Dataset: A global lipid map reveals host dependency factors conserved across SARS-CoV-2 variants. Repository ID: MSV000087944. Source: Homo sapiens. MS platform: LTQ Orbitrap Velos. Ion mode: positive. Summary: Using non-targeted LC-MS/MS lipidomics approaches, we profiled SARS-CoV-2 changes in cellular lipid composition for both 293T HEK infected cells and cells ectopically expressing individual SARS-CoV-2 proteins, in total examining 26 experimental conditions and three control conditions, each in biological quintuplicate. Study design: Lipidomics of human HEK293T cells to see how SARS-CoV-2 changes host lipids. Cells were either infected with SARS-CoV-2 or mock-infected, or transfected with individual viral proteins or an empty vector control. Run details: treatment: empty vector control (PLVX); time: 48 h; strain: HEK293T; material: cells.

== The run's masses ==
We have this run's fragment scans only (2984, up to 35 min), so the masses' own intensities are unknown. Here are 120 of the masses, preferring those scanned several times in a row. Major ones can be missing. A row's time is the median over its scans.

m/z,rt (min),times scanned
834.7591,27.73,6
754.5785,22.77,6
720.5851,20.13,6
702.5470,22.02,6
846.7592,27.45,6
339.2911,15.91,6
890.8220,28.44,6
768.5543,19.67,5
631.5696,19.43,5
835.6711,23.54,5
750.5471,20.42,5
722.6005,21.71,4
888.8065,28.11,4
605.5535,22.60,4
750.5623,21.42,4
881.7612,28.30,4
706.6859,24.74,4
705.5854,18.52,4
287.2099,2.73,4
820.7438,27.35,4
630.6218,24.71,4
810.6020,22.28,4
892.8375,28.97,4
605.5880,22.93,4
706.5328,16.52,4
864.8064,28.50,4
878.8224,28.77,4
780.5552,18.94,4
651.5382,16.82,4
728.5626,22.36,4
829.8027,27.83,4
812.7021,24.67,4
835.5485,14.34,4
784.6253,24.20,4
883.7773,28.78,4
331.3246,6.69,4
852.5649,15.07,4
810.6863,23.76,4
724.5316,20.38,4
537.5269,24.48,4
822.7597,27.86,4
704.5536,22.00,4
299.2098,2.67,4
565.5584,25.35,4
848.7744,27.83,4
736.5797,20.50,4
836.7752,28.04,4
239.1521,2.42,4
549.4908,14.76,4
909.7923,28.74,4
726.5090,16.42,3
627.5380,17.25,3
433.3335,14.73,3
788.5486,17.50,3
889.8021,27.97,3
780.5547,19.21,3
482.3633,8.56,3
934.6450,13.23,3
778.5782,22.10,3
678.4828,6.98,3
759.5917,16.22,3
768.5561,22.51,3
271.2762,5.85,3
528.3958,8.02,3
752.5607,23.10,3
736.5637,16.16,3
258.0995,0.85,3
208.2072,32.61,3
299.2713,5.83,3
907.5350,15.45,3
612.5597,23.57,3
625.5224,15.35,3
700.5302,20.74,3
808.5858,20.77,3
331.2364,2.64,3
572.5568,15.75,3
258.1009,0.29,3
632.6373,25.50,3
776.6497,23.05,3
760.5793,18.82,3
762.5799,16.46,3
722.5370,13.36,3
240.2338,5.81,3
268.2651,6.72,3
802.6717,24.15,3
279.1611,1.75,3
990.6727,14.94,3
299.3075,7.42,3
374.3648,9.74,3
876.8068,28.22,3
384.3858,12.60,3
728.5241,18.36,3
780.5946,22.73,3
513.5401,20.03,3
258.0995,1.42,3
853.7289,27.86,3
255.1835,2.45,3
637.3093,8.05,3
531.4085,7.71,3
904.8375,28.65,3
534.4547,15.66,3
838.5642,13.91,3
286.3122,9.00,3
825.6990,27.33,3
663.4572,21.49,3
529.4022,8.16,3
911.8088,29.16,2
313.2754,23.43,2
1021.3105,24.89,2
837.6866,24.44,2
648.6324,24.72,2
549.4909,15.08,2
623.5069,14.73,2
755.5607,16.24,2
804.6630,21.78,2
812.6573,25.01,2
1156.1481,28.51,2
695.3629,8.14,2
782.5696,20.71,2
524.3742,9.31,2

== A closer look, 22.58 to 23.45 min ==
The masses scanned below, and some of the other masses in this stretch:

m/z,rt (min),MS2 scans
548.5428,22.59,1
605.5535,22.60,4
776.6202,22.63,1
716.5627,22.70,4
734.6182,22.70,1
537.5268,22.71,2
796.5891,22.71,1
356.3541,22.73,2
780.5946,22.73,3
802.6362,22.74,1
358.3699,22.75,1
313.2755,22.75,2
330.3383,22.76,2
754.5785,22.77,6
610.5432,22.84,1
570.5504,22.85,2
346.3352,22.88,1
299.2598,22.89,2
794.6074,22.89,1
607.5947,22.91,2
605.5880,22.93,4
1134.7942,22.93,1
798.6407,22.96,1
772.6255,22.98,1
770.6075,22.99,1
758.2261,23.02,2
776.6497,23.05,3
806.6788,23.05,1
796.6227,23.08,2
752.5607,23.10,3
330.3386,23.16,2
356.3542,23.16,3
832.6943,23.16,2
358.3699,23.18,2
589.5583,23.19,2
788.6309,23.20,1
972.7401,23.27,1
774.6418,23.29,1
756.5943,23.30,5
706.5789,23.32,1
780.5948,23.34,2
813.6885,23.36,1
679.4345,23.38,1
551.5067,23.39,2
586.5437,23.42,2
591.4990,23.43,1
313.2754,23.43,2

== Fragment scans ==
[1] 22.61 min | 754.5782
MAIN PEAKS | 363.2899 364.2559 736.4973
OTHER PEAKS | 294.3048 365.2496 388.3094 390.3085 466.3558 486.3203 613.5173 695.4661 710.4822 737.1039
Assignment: Ion formula C43H81NO7P+; adduct and structure open.

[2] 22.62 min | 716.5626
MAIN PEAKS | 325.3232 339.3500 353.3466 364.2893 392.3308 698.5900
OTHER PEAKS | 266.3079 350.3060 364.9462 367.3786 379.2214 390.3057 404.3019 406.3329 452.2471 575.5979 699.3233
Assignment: Tentative composition C40H79NO7P+. A better scan would help confirm this.

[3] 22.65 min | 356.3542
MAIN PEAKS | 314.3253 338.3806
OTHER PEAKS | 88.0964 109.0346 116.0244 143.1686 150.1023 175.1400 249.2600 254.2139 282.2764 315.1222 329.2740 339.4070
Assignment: Ion formula C22H46NO2+; adduct and structure open. Much of the strong signal is not assigned to this ion.

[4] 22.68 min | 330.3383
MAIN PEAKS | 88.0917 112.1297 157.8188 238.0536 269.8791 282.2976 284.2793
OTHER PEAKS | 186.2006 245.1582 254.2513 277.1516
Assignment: Tentative composition C20H44NO2+. Much of the strong signal is not assigned to this ion.

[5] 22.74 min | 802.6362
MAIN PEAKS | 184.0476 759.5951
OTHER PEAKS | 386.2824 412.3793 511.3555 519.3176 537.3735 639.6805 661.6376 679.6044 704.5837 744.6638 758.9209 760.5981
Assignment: Ion formula C45H89NO8P+; adduct and structure open. A better scan would help confirm this.

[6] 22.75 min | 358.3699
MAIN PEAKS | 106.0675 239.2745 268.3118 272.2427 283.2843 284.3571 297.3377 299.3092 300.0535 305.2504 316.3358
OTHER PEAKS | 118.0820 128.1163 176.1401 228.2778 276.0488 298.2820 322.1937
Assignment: Tentative composition C22H48NO2+.

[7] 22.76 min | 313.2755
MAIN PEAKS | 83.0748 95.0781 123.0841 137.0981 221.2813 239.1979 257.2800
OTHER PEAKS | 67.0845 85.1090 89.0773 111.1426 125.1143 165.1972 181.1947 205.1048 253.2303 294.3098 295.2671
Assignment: Ion formula C19H37O3+; adduct and structure open. A better scan would help confirm this. Much of the strong signal is not assigned to this ion.

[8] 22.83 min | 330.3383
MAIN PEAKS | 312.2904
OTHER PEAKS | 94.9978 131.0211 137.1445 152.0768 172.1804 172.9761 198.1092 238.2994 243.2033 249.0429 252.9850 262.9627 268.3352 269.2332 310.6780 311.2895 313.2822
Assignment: Tentative composition C20H44NO2+. Much of the strong signal is not assigned to this ion.

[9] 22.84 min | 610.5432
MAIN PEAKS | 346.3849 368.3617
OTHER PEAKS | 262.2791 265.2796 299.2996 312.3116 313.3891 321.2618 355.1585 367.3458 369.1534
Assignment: Tentative composition C37H72NO5+. A better scan would help confirm this.

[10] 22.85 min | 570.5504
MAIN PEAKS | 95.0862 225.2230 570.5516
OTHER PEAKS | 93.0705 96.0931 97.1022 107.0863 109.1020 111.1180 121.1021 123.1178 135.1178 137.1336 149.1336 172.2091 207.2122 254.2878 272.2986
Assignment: Tentative composition C35H72NO4+. A better scan would help confirm this. Confidence 0.65.
Assigned peaks:
  570.5516: C35H72NO4+ (precursor)
  225.2230: C15H29O+
  207.2122: C15H27+
  149.1336: C11H17+
  137.1336: C10H17+
  135.1178: C10H15+
  123.1178: C9H15+
  121.1021: C9H13+
  111.1180: C8H15+
  109.1020: C8H13+
  107.0863: C8H11+
  97.1022: C7H13+
  95.0862: C7H11+
  93.0705: C7H9+

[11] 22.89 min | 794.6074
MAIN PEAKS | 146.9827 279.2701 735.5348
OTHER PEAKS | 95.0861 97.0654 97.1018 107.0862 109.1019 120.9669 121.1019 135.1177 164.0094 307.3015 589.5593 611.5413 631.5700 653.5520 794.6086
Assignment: A weak lead: PC O-36:2, C44H86NO7P, [M+Na]+. Confidence 0.64.
Assigned peaks:
  794.6086: C44H86NNaO7P+ (precursor)
  735.5348: C41H77NaO7P+
  631.5700: C41H75O4+
  589.5593: C39H73O3+
  307.3015: C21H39O+
  279.2701: C19H35O+
  164.0094: C2H8NNaO4P+
  146.9827: C2H5NaO4P+
  135.1177: C10H15+
  121.1019: C9H13+
  97.0654: C6H9O+
  95.0861: C7H11+

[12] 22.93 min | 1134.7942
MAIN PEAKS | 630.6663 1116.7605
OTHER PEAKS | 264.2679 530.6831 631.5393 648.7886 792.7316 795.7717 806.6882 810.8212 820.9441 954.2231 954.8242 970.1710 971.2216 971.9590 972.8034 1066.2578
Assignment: Tentative composition C60H112NO18+. A better scan would help confirm this. Confidence 0.75.
Assigned peaks:
  1116.7605: C60H108O18+•

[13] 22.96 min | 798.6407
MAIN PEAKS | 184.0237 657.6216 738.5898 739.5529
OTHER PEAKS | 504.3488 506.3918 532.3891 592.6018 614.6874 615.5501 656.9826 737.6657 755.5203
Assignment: Tentative composition C46H89NO7P+. A better scan would help confirm this.

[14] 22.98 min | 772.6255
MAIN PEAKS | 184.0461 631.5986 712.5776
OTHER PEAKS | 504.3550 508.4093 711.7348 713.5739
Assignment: Tentative composition C44H87NO7P+. A better scan would help confirm this.

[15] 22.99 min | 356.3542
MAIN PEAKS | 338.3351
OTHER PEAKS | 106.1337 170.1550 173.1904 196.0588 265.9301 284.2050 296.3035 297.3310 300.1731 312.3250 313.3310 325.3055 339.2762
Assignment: Ion formula C22H46NO2+; adduct and structure open. Much of the strong signal is not assigned to this ion.

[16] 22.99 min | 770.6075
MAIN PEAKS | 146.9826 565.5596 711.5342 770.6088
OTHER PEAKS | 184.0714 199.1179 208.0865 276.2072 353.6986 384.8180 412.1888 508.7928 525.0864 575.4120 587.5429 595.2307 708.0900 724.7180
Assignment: Tentative composition C42H86NNaO7P+. Confidence 0.81. Likely class: Glycerophospholipids.
Assigned peaks:
  770.6088: C42H86NNaO7P+ (precursor)
  711.5342: C39H77NaO7P+
  565.5596: C37H73O3+
  146.9826: C2H5NaO4P+

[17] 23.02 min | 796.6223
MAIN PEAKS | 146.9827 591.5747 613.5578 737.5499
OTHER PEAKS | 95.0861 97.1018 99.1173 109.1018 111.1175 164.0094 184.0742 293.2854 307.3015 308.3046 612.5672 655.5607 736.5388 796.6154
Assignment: Tentative composition C44H88NNaO7P+. Confidence 0.80.
Assigned peaks:
  796.6154: C44H88NNaO7P+ (precursor)
  737.5499: C41H79NaO7P+
  591.5747: C39H75O3+
  146.9827: C2H5NaO4P+

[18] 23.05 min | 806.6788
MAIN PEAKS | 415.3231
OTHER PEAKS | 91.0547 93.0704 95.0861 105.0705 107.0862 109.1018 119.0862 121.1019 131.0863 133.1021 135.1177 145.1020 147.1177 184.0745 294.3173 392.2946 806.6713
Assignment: By mass alone: 121.1019 C9H13+, 95.0861 C7H11+, 93.0704 C7H9+.

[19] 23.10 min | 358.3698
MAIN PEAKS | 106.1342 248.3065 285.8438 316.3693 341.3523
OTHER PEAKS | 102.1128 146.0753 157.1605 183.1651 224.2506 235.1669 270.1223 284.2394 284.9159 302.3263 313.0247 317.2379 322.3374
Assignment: Ion formula C22H48NO2+; adduct and structure open. Much of the strong signal is not assigned to this ion.

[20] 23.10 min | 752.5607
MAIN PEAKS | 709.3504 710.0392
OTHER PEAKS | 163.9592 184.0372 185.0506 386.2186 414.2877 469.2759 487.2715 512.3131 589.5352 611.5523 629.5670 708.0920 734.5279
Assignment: Tentative composition C41H80NNaO7P+. A better scan would help confirm this. Much of the strong signal is not assigned to this ion.

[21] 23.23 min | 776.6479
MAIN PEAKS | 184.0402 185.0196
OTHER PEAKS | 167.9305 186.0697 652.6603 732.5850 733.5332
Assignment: Tentative composition C44H89NO7P+. The selected precursor is its M+2 isotope peak.

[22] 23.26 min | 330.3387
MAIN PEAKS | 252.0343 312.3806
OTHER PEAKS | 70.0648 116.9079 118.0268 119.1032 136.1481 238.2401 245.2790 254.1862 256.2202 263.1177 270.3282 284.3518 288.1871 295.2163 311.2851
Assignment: Tentative composition C20H44NO2+. Much of the strong signal is not assigned to this ion.

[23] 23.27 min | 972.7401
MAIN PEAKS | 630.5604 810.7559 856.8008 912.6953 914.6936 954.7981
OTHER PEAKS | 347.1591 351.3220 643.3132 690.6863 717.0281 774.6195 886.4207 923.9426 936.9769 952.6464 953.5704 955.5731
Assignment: Ion formula C54H102NO13+; adduct and structure open. A better scan would help confirm this.

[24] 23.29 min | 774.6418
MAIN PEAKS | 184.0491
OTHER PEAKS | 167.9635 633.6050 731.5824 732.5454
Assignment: Tentative composition C44H89NO7P+.

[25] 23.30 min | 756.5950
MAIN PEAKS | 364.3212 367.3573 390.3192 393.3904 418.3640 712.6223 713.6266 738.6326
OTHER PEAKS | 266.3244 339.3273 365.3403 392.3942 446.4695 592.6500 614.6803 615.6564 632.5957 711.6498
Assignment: Tentative composition C43H83NO7P+. A better scan would help confirm this.

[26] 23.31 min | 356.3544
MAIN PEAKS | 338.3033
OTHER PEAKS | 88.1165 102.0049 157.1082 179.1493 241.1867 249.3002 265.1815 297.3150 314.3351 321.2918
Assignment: Tentative composition C22H46NO2+. Much of the strong signal is not assigned to this ion.

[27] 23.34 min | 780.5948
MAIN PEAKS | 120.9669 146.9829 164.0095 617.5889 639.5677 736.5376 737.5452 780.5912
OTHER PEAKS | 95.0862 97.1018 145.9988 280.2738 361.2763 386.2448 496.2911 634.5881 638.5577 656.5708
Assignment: Tentative composition C45H83NO7P+.

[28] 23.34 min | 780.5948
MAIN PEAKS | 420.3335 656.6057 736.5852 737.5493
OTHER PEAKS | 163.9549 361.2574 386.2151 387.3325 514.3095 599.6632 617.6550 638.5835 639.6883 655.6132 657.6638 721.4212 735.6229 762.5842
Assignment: Tentative composition C45H83NO7P+. A better scan would help confirm this.

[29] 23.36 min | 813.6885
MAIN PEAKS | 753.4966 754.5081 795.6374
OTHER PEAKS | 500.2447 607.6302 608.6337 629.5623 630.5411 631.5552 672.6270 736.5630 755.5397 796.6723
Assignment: Ion formula C47H94N2O6P+; adduct and structure open. A better scan would help confirm this. Much of the strong signal is not assigned to this ion.

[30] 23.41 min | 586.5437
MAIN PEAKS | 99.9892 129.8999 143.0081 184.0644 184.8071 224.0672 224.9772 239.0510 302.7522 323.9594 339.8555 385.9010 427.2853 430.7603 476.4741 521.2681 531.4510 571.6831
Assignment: Tentative composition C35H72NO5+. A better scan would help confirm this. Much of the strong signal is not assigned to this ion.

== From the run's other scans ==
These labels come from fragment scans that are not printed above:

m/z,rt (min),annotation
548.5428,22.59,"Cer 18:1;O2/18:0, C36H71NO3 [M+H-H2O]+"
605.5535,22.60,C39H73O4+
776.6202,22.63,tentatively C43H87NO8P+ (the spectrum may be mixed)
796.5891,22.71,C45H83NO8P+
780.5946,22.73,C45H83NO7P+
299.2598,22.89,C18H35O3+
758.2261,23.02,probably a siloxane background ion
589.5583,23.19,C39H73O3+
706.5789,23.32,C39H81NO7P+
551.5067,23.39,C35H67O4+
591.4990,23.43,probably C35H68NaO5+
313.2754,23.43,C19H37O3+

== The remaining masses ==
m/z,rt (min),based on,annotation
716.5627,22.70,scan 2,tentatively C40H79NO7P+
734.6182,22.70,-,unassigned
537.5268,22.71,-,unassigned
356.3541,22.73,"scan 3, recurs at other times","probably C22H46NO2+ (the spectrum may be mixed) (perhaps background, or a peak's tail)"
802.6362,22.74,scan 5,probably C45H89NO8P+
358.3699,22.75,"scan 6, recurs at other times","tentatively C22H48NO2+ (perhaps background, or a peak's tail)"
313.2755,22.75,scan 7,probably C19H37O3+ (the spectrum may be mixed)
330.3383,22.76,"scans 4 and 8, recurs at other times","tentatively C20H44NO2+ (the spectrum may be mixed) (perhaps background, or a peak's tail)"
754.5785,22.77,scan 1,probably C43H81NO7P+
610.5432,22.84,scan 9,tentatively C37H72NO5+
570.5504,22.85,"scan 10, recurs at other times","tentatively C35H72NO4+ (perhaps background, or a peak's tail)"
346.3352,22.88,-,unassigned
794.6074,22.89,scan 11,"tentatively PC O-36:2, C44H86NO7P [M+Na]+"
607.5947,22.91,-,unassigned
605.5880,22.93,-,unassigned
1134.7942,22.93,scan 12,tentatively C60H112NO18+
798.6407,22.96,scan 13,tentatively C46H89NO7P+
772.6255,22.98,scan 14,tentatively C44H87NO7P+
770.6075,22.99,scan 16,tentatively C42H86NNaO7P+
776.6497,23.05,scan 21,perhaps an isotope peak of C44H89NO7P+
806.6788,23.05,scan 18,unassigned
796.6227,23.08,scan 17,tentatively C44H88NNaO7P+
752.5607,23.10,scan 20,tentatively C41H80NNaO7P+ (the spectrum may be mixed)
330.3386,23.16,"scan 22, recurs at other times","tentatively C20H44NO2+ (the spectrum may be mixed) (perhaps background, or a peak's tail)"
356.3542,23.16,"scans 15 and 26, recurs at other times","probably C22H46NO2+ (the spectrum may be mixed) (perhaps background, or a peak's tail)"
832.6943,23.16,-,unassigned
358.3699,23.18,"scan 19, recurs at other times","probably C22H48NO2+ (the spectrum may be mixed) (perhaps background, or a peak's tail)"
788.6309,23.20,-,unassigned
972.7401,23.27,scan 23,probably C54H102NO13+
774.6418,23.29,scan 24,tentatively C44H89NO7P+
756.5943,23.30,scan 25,tentatively C43H83NO7P+
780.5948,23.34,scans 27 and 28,tentatively C45H83NO7P+
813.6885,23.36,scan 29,probably C47H94N2O6P+ (the spectrum may be mixed)
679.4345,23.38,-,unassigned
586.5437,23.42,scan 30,tentatively C35H72NO5+ (the spectrum may be mixed)